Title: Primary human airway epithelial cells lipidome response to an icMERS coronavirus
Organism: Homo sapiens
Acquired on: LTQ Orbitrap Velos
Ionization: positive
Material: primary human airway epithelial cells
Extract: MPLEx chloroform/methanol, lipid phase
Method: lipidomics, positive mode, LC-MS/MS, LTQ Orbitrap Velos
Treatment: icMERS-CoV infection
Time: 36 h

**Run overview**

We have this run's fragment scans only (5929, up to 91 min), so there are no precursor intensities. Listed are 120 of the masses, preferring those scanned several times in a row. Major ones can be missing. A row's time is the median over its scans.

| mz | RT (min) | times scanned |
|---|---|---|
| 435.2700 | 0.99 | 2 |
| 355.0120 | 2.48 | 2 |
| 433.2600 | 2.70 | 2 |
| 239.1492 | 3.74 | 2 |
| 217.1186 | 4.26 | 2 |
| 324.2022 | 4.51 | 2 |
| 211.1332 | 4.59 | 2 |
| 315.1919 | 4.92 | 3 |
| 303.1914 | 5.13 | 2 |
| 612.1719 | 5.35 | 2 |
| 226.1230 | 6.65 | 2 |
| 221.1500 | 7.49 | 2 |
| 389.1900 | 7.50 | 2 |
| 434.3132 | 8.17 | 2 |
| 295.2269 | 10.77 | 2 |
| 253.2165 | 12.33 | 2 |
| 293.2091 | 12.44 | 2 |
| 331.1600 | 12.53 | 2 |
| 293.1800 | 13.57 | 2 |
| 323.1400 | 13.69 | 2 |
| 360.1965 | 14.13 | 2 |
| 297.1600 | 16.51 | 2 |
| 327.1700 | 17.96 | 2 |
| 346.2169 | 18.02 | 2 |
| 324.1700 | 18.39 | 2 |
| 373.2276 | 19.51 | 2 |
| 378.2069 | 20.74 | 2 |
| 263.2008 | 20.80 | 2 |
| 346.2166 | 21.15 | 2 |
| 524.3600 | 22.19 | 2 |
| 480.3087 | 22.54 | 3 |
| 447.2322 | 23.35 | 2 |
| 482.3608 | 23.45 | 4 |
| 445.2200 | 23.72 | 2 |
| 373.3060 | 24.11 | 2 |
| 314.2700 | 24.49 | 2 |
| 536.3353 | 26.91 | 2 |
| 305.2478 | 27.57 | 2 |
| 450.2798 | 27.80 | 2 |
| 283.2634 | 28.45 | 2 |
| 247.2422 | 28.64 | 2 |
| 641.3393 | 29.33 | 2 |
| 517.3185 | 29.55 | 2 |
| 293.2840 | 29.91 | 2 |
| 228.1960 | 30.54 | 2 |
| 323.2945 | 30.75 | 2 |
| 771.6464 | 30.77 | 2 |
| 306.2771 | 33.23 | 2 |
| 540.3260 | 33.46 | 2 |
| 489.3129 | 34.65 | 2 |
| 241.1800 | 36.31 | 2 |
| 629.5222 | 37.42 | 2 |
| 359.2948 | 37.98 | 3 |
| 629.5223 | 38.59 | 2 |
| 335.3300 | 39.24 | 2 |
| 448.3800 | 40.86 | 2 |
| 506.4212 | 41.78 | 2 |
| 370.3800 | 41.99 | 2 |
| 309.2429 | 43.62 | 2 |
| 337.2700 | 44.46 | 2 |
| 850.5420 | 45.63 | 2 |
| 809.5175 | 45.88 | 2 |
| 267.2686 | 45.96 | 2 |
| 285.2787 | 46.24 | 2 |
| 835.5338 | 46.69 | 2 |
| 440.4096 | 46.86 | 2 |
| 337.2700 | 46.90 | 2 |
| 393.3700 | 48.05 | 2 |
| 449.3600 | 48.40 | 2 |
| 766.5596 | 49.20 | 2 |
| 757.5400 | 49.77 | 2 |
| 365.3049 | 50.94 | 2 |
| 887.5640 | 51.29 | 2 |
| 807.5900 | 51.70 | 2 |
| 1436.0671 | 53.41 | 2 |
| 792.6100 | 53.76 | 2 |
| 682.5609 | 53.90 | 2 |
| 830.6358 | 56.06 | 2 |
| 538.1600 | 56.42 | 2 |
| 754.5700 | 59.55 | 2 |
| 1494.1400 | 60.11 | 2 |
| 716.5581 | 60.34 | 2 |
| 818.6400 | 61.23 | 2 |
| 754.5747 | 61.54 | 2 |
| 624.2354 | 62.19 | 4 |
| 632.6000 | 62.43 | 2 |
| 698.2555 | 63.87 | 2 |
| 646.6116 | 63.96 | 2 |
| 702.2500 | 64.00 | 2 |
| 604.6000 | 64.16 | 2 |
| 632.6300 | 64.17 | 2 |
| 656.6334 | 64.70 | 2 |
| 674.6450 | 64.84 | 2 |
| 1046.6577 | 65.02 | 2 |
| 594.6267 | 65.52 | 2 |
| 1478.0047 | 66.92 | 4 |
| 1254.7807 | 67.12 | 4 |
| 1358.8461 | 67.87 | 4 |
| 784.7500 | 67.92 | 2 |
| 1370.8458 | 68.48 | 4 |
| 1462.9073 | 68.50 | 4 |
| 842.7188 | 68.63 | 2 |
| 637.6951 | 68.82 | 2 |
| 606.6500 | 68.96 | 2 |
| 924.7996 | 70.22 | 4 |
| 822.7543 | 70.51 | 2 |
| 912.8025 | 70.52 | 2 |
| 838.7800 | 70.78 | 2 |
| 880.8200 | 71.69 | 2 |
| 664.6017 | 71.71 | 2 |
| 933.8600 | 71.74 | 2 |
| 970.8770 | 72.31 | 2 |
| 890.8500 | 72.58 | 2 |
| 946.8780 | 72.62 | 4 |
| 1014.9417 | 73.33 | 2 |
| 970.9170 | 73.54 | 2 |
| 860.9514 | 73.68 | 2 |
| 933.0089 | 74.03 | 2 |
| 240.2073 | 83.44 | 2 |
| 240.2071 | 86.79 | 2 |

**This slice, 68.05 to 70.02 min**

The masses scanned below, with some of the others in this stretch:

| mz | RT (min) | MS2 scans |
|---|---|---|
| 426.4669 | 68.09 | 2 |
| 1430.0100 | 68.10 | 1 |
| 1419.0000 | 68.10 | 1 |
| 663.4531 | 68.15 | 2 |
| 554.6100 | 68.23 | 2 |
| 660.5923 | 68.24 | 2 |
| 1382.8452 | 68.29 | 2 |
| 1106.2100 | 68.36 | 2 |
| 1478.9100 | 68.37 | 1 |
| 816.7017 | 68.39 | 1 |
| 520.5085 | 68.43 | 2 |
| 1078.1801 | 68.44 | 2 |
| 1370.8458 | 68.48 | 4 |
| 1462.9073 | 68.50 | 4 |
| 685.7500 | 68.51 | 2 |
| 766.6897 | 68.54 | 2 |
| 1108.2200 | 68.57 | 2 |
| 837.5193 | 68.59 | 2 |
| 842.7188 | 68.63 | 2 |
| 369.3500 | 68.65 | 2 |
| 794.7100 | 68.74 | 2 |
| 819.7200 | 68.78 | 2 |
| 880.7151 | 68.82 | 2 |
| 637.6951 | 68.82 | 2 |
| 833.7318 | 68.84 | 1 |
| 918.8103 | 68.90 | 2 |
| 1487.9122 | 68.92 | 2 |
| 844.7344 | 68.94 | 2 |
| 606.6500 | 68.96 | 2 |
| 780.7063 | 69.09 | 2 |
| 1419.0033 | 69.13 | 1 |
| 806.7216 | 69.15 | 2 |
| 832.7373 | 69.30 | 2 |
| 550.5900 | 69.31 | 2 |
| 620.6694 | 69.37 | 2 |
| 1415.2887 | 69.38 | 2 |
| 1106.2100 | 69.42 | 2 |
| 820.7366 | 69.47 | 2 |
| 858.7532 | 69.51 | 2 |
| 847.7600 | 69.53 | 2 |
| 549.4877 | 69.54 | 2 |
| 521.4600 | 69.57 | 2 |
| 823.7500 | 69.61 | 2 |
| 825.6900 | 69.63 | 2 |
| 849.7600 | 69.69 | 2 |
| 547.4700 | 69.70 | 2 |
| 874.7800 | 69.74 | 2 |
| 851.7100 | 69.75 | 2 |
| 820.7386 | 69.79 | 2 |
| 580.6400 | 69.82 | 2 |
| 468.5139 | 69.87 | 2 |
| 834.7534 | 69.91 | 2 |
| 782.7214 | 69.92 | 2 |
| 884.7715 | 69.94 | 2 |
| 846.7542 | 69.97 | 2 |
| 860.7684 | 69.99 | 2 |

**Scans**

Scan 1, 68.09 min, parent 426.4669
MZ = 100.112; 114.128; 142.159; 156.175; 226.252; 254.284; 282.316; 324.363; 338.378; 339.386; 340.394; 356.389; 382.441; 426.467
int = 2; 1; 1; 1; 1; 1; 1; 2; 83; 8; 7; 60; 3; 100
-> Ion formula C28H60NO+; adduct and structure open. Confidence 0.98. Likely class: Organonitrogen compounds.
Fragment ions: 338.378 = C23H48N+ loss of C5H12O | 340.394 = C23H50N+ loss of C5H10O | 356.389 = C23H50NO+ loss of C5H10 | 426.467 = precursor

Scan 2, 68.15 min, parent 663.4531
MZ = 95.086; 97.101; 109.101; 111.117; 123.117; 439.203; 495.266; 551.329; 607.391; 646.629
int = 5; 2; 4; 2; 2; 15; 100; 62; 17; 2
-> Likely Tris(2,4-di-tert-butylphenyl)phosphate, CC(C)(C)c1ccc(OP(=O)(Oc2ccc(C(C)(C)C)cc2C(C)(C)C)Oc2ccc(C(C)(C)C)cc2C(C)(C)C)c(C(C)(C)C)c1 (C42H63O4P, [M+H]+). Confidence 0.80. Likely class: Organic phosphoric acids and derivatives.
Chance of each structure for C42H63O4P [M+H]+: Tris(2,4-di-tert-butylphenyl)phosphate, CC(C)(C)c1ccc(OP(=O)(Oc2ccc(C(C)(C)C)cc2C(C)(C)C)Oc2ccc(C(C)(C)C)cc2C(C)(C)C)c(C(C)(C)C)c1 (0.80) | tris(3,5-ditert-butylphenyl) phosphate, CC(C)(C)c1cc(OP(=O)(Oc2cc(C(C)(C)C)cc(C(C)(C)C)c2)Oc2cc(C(C)(C)C)cc(C(C)(C)C)c2)cc(C(C)(C)C)c1 (0.04) | something else (0.16)
Fragment ions: 95.086 = C7H11+ | 439.203 = C26H32O4P+ | 495.266 = C30H40O4P+ | 551.329 = C34H48O4P+ | 607.391 = C38H56O4P+ loss of C4H8

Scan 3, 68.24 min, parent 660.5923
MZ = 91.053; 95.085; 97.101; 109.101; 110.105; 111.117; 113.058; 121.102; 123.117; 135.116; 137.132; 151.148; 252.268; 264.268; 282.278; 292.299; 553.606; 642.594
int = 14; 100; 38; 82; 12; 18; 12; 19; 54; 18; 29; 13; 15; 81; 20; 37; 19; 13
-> Ion formula probably C42H78NO4+. Confidence 0.59.
Fragment ions: 95.085 = C7H11+ | 97.101 = C7H13+ | 109.101 = C8H13+ | 111.117 = C8H15+ | 121.102 = C9H13+ | 123.117 = C9H15+ | 135.116 = C10H15+ | 137.132 = C10H17+ | 151.148 = C11H19+ | 252.268 = C17H34N+ | 264.268 = C18H34N+ | 282.278 = C18H36NO+ | 292.299 = C20H38N+

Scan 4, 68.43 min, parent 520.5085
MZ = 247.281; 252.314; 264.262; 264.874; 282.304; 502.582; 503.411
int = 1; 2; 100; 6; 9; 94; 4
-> Ion formula C34H66NO2+; adduct and structure open. This scan alone may not settle the call. Some main peaks are unassigned, so the spectrum may be mixed.

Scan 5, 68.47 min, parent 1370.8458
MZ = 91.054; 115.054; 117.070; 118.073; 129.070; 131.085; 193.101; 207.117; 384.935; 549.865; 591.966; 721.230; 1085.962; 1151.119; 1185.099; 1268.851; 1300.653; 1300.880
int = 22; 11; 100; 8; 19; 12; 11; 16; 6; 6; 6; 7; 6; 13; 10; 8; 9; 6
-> By mass alone: 131.085 C10H11+, 129.070 C10H9+, 117.070 C9H9+, 115.054 C9H7+, 91.054 C7H7+.

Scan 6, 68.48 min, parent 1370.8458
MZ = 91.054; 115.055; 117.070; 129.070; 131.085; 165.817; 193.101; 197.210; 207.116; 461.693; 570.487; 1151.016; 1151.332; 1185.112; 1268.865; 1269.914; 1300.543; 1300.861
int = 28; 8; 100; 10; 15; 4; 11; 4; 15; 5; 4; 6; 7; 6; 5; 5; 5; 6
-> By mass alone: 131.085 C10H11+, 129.070 C10H9+, 117.070 C9H9+, 115.055 C9H7+, 91.054 C7H7+.

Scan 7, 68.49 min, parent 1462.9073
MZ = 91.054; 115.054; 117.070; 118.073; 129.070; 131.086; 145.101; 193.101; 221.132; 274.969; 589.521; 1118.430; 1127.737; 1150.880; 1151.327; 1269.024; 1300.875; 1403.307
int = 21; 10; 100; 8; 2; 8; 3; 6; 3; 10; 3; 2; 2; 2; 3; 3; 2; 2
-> By mass alone: 131.086 C10H11+, 117.070 C9H9+, 115.054 C9H7+, 91.054 C7H7+.

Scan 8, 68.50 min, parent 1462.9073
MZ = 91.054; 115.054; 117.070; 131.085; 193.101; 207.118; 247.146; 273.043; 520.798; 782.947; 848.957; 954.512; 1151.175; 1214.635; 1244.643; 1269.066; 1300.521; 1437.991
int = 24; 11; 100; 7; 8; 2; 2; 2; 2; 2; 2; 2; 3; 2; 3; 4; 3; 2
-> By mass alone: 131.085 C10H11+, 117.070 C9H9+, 115.054 C9H7+, 91.054 C7H7+.

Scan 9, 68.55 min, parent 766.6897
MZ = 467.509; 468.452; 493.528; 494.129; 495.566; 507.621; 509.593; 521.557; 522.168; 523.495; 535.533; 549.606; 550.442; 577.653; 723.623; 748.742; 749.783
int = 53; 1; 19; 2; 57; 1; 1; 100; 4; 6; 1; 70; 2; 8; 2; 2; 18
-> Ion formula C47H92NO6+; adduct and structure open. This scan alone may not settle the call.

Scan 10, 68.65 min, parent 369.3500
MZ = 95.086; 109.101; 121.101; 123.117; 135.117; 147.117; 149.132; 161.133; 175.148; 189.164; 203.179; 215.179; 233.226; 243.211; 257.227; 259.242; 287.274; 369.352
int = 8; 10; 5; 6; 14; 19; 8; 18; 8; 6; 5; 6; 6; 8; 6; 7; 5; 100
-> Ion formula C27H45+; adduct and structure open. Confidence 1.00. Likely class: Steroids and steroid derivatives.
Fragment ions: 95.086 = C7H11+ | 109.101 = C8H13+ | 121.101 = C9H13+ | 123.117 = C9H15+ | 135.117 = C10H15+ | 147.117 = C11H15+ | 149.132 = C11H17+ | 161.133 = C12H17+ | 175.148 = C13H19+ | 189.164 = C14H21+ | 203.179 = C15H23+ | 215.179 = C16H23+ | 233.226 = C17H29+ | 243.211 = C18H27+ | 257.227 = C19H29+ | 259.242 = C19H31+ | 287.274 = C21H35+ loss of C6H10 | 369.352 = precursor

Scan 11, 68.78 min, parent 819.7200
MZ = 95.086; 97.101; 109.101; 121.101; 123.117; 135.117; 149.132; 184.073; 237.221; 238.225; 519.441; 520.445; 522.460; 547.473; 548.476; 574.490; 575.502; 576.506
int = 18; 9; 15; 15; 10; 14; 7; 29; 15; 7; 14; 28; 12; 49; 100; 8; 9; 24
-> C50H95N2O6+ fits the precursor's mass; [M+NH4]+ of C50H91NO6. Structure not assigned.
Fragment ions: 95.086 = C7H11+ | 97.101 = C7H13+ | 109.101 = C8H13+ | 121.101 = C9H13+ | 123.117 = C9H15+ | 135.117 = C10H15+ | 149.132 = C11H17+ | 237.221 = C16H29O+ | 519.441 = C33H59O4+ | 547.473 = C35H63O4+

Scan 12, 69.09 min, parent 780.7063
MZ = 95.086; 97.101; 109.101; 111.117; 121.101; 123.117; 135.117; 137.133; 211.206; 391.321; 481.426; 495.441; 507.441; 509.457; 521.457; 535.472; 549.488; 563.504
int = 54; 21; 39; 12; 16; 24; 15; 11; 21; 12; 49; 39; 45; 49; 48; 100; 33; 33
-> Level 3: TG 45:1 | C48H90O6 | [M+NH4]+.
Fragment ions: 95.086 = C7H11+ | 97.101 = C7H13+ | 109.101 = C8H13+ | 111.117 = C8H15+ | 121.101 = C9H13+ | 123.117 = C9H15+ | 135.117 = C10H15+ | 137.133 = C10H17+ | 211.206 = C14H27O+ | 391.321 = C25H43O3+ | 481.426 = C30H57O4+ | 495.441 = C31H59O4+ | 507.441 = C32H59O4+ | 509.457 = C32H61O4+ | 521.457 = C33H61O4+ | 535.472 = C34H63O4+ | 549.488 = C35H65O4+ | 563.504 = C36H67O4+

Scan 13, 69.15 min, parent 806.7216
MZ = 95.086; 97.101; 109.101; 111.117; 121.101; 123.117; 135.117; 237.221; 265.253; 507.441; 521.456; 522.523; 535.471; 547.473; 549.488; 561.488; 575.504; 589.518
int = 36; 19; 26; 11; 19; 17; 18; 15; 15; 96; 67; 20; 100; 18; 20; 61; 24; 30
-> triacylglycerol; TG 47:2; C50H92O6; [M+NH4]+. Sum composition; the individual chains are not resolved.
Fragment ions: 95.086 = C7H11+ | 97.101 = C7H13+ | 109.101 = C8H13+ | 111.117 = C8H15+ | 121.101 = C9H13+ | 123.117 = C9H15+ | 135.117 = C10H15+ | 237.221 = C16H29O+ | 265.253 = C18H33O+ | 507.441 = C32H59O4+ | 521.456 = C33H61O4+ | 522.523 = C34H68NO2+ | 535.471 = C34H63O4+ | 547.473 = C35H63O4+ | 549.488 = C35H65O4+ | 561.488 = C36H65O4+ | 575.504 = C37H67O4+ | 589.518 = C38H69O4+

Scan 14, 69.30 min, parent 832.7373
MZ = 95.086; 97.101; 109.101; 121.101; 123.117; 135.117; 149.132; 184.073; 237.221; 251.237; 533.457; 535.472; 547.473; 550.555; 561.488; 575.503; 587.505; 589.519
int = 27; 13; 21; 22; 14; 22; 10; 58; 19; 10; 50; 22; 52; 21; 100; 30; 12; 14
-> The ion is best explained as C52H98NO6+.
Fragment ions: 95.086 = C7H11+ | 97.101 = C7H13+ | 109.101 = C8H13+ | 121.101 = C9H13+ | 123.117 = C9H15+ | 135.117 = C10H15+ | 149.132 = C11H17+ | 237.221 = C16H29O+ | 251.237 = C17H31O+ | 533.457 = C34H61O4+ | 535.472 = C34H63O4+ | 547.473 = C35H63O4+ | 550.555 = C36H72NO2+ | 561.488 = C36H65O4+ | 575.503 = C37H67O4+ | 587.505 = C38H67O4+ | 589.519 = C38H69O4+

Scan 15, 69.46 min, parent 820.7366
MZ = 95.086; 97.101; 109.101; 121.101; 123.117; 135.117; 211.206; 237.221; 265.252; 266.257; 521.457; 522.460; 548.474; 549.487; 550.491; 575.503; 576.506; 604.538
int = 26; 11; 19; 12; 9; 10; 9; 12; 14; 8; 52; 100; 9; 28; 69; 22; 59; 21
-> Level 3: TG 48:2 | C51H94O6 | [M+NH4]+.
Fragment ions: 95.086 = C7H11+ | 97.101 = C7H13+ | 109.101 = C8H13+ | 121.101 = C9H13+ | 123.117 = C9H15+ | 135.117 = C10H15+ | 211.206 = C14H27O+ | 237.221 = C16H29O+ | 265.252 = C18H33O+ | 521.457 = C33H61O4+ | 549.487 = C35H65O4+ | 575.503 = C37H67O4+

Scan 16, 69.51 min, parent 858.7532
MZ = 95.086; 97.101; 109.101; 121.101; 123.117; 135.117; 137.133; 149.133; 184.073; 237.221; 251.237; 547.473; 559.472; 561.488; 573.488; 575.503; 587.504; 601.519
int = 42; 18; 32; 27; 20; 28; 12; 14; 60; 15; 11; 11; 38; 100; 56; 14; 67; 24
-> triacylglycerol; TG 51:4; C54H96O6; [M+NH4]+. Sum composition; the individual chains are not resolved.
Fragment ions: 95.086 = C7H11+ | 97.101 = C7H13+ | 109.101 = C8H13+ | 121.101 = C9H13+ | 123.117 = C9H15+ | 135.117 = C10H15+ | 137.133 = C10H17+ | 149.133 = C11H17+ | 237.221 = C16H29O+ | 251.237 = C17H31O+ | 547.473 = C35H63O4+ | 559.472 = C36H63O4+ | 561.488 = C36H65O4+ | 573.488 = C37H65O4+ | 575.503 = C37H67O4+ | 587.504 = C38H67O4+ | 601.519 = C39H69O4+

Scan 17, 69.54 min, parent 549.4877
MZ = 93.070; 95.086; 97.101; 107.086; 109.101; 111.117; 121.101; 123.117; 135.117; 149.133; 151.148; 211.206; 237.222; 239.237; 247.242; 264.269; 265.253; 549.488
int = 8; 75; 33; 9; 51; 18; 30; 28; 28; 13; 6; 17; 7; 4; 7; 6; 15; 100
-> Ion formula C35H65O4+; adduct and structure open. Confidence 0.99. Likely class: Glycerolipids.
Fragment ions: 93.070 = C7H9+ | 95.086 = C7H11+ | 97.101 = C7H13+ | 107.086 = C8H11+ | 109.101 = C8H13+ | 111.117 = C8H15+ | 121.101 = C9H13+ | 123.117 = C9H15+ | 135.117 = C10H15+ | 149.133 = C11H17+ | 151.148 = C11H19+ | 211.206 = C14H27O+ | 237.222 = C16H29O+ | 239.237 = C16H31O+ | 247.242 = C18H31+ | 265.253 = C18H33O+ | 549.488 = precursor

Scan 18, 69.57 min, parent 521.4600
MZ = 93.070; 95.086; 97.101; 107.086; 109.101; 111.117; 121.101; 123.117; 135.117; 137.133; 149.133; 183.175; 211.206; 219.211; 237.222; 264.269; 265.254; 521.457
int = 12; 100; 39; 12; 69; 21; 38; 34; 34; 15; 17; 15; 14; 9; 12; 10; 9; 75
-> C33H61O4+; most likely C33H62O5 as [M+H-H2O]+. No structure assigned. Confidence 0.95. Likely class: Glycerolipids.
Fragment ions: 93.070 = C7H9+ | 95.086 = C7H11+ | 97.101 = C7H13+ | 107.086 = C8H11+ | 109.101 = C8H13+ | 111.117 = C8H15+ | 121.101 = C9H13+ | 123.117 = C9H15+ | 135.117 = C10H15+ | 137.133 = C10H17+ | 149.133 = C11H17+ | 183.175 = C12H23O+ | 211.206 = C14H27O+ | 219.211 = C16H27+ | 237.222 = C16H29O+ | 521.457 = precursor

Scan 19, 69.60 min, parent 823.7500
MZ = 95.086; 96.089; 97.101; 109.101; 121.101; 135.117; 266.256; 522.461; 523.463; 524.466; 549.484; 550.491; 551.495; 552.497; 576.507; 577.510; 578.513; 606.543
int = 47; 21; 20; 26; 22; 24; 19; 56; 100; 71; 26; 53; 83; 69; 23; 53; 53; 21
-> Level 4: C50H95NO6 | [M+NH4]+.
Fragment ions: 95.086 = C7H11+ | 97.101 = C7H13+ | 109.101 = C8H13+ | 121.101 = C9H13+ | 135.117 = C10H15+ | 524.466 = C32H62NO4+ | 549.484 = C30H65N2O6+ | 552.497 = C34H66NO4+ | 577.510 = C36H67NO4+• | 578.513 = C36H68NO4+ | 606.543 = C38H72NO4+

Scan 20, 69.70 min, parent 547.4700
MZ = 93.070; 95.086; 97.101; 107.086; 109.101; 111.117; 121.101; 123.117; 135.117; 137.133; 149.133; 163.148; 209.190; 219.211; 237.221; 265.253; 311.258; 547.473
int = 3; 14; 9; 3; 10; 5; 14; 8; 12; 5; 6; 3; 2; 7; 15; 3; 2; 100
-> Ion formula C35H63O4+; adduct and structure open. Confidence 0.97. Likely class: Glycerolipids.
Fragment ions: 93.070 = C7H9+ | 95.086 = C7H11+ | 97.101 = C7H13+ | 107.086 = C8H11+ | 109.101 = C8H13+ | 111.117 = C8H15+ | 121.101 = C9H13+ | 123.117 = C9H15+ | 135.117 = C10H15+ | 137.133 = C10H17+ | 149.133 = C11H17+ | 163.148 = C12H19+ | 209.190 = C14H25O+ | 219.211 = C16H27+ | 237.221 = C16H29O+ | 265.253 = C18H33O+ | 311.258 = C19H35O3+ | 547.473 = precursor

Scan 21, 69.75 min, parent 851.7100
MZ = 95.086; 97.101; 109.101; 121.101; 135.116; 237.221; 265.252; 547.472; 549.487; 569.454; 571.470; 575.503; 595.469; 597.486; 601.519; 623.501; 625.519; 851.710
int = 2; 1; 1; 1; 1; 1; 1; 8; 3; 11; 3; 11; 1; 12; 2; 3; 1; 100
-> C53H96NaO6+; most likely C53H96O6 as [M+Na]+. No structure assigned. Confidence 0.97. Likely class: Glycerolipids.
Fragment ions: 95.086 = C7H11+ | 97.101 = C7H13+ | 109.101 = C8H13+ | 121.101 = C9H13+ | 135.116 = C10H15+ | 237.221 = C16H29O+ | 265.252 = C18H33O+ | 595.469 = C37H64NaO4+ | 623.501 = C39H68NaO4+ | 851.710 = precursor

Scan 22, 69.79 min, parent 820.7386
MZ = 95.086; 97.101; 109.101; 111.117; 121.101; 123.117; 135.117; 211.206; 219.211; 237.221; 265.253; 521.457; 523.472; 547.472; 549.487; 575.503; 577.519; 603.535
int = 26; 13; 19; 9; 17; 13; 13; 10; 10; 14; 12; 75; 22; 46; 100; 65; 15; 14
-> Lipid: TG 48:2 (C51H94O6, [M+NH4]+). Sum composition; the individual chains are not resolved.
Fragment ions: 95.086 = C7H11+ | 97.101 = C7H13+ | 109.101 = C8H13+ | 111.117 = C8H15+ | 121.101 = C9H13+ | 123.117 = C9H15+ | 135.117 = C10H15+ | 211.206 = C14H27O+ | 219.211 = C16H27+ | 237.221 = C16H29O+ | 265.253 = C18H33O+ | 521.457 = C33H61O4+ | 523.472 = C33H63O4+ | 547.472 = C35H63O4+ | 549.487 = C35H65O4+ | 575.503 = C37H67O4+ | 577.519 = C37H69O4+ | 603.535 = C39H71O4+

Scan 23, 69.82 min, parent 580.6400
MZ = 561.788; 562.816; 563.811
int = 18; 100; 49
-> Reads as inorganic or metal-containing ion. Confidence 0.80.

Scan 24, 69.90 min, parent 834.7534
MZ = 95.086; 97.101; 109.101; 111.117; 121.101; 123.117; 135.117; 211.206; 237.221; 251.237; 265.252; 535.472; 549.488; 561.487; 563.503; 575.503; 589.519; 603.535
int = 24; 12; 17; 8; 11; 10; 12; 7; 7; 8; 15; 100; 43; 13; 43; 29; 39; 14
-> Lipid: TG 49:2 (C52H96O6, [M+NH4]+). Only the total of carbons and double bonds is known.
Fragment ions: 95.086 = C7H11+ | 97.101 = C7H13+ | 109.101 = C8H13+ | 111.117 = C8H15+ | 121.101 = C9H13+ | 123.117 = C9H15+ | 135.117 = C10H15+ | 211.206 = C14H27O+ | 237.221 = C16H29O+ | 251.237 = C17H31O+ | 265.252 = C18H33O+ | 535.472 = C34H63O4+ | 549.488 = C35H65O4+ | 561.487 = C36H65O4+ | 563.503 = C36H67O4+ | 575.503 = C37H67O4+ | 589.519 = C38H69O4+ | 603.535 = C39H71O4+

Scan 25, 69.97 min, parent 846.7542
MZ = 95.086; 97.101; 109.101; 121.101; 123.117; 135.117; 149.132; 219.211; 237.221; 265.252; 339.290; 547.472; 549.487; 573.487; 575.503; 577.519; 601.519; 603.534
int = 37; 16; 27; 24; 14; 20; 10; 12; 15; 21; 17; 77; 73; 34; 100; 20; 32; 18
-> Lipid: TG 50:3 (C53H96O6, [M+NH4]+). Only the total of carbons and double bonds is known.
Fragment ions: 95.086 = C7H11+ | 97.101 = C7H13+ | 109.101 = C8H13+ | 121.101 = C9H13+ | 123.117 = C9H15+ | 135.117 = C10H15+ | 149.132 = C11H17+ | 219.211 = C16H27+ | 237.221 = C16H29O+ | 265.252 = C18H33O+ | 339.290 = C21H39O3+ | 547.472 = C35H63O4+ | 549.487 = C35H65O4+ | 573.487 = C37H65O4+ | 575.503 = C37H67O4+ | 577.519 = C37H69O4+ | 601.519 = C39H69O4+ | 603.534 = C39H71O4+

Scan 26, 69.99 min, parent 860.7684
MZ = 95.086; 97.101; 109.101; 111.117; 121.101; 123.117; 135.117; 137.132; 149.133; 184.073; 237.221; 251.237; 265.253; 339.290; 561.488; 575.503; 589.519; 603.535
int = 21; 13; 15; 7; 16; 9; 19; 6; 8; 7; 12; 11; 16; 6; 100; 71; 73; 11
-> Level 3: TG 51:3 | C54H98O6 | [M+NH4]+. Sum composition; the individual chains are not resolved.
Fragment ions: 95.086 = C7H11+ | 97.101 = C7H13+ | 109.101 = C8H13+ | 111.117 = C8H15+ | 121.101 = C9H13+ | 123.117 = C9H15+ | 135.117 = C10H15+ | 137.132 = C10H17+ | 149.133 = C11H17+ | 237.221 = C16H29O+ | 251.237 = C17H31O+ | 265.253 = C18H33O+ | 339.290 = C21H39O3+ | 561.488 = C36H65O4+ | 575.503 = C37H67O4+ | 589.519 = C38H69O4+ | 603.535 = C39H71O4+

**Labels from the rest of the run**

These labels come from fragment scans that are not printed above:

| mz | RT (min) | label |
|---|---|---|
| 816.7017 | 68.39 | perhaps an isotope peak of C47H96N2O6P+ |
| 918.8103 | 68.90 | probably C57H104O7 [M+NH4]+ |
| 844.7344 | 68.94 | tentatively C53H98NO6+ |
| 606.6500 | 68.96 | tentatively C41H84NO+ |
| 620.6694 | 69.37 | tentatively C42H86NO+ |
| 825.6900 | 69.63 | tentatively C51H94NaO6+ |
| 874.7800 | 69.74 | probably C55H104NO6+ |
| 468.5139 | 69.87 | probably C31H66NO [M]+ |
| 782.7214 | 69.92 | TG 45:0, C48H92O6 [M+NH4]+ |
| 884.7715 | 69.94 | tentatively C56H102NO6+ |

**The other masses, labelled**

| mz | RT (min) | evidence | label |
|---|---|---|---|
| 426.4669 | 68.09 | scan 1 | C28H60NO+ |
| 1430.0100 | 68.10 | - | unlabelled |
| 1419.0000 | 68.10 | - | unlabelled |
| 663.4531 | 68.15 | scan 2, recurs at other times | likely Tris(2,4-di-tert-butylphenyl)phosphate, C42H63O4P [M+H]+, usually a lab contaminant (perhaps background, or a peak's tail) |
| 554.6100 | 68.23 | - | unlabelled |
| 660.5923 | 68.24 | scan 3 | tentatively C42H78NO4+ |
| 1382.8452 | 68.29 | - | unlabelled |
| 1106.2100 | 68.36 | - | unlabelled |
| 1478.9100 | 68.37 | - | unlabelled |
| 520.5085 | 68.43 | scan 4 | probably C34H66NO2+ (the spectrum may be mixed) |
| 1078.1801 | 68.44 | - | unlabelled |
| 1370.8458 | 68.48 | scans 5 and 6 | unlabelled |
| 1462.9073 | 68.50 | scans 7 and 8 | unlabelled |
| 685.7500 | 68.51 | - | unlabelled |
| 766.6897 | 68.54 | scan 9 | probably C47H92NO6+ |
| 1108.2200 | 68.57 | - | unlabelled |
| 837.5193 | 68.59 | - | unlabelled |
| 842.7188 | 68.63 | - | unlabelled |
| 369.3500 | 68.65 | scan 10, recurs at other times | C27H45+ (perhaps background, or a peak's tail) |
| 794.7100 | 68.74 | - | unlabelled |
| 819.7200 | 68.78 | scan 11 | probably C50H91NO6 [M+NH4]+ |
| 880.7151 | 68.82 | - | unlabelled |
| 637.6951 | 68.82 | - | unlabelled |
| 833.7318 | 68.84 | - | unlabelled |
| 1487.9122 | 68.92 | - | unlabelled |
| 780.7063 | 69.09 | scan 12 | TG 45:1, C48H90O6 [M+NH4]+ |
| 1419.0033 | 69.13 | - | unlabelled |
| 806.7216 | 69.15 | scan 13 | TG 47:2, C50H92O6 [M+NH4]+ |
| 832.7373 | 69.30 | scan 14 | C52H98NO6+ |
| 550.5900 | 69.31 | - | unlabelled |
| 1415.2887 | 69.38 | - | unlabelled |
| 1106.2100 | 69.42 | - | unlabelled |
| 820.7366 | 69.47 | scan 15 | TG 48:2, C51H94O6 [M+NH4]+ |
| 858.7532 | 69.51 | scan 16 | TG 51:4, C54H96O6 [M+NH4]+ |
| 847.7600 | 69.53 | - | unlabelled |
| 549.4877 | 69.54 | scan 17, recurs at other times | C35H65O4+ (perhaps background, or a peak's tail) |
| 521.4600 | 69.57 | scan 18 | probably C33H62O5 [M+H-H2O]+ |
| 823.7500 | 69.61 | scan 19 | probably C50H95NO6 [M+NH4]+ |
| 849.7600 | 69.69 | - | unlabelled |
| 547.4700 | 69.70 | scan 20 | C35H63O4+ |
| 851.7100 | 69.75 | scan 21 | probably C53H96O6 [M+Na]+ |
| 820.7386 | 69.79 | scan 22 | TG 48:2, C51H94O6 [M+NH4]+ |
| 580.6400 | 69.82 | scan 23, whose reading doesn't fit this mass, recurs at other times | unlabelled (perhaps background, or a peak's tail) |
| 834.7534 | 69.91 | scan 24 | TG 49:2, C52H96O6 [M+NH4]+ |
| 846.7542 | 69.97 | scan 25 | TG 50:3, C53H96O6 [M+NH4]+ |
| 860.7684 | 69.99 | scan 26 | TG 51:3, C54H98O6 [M+NH4]+ |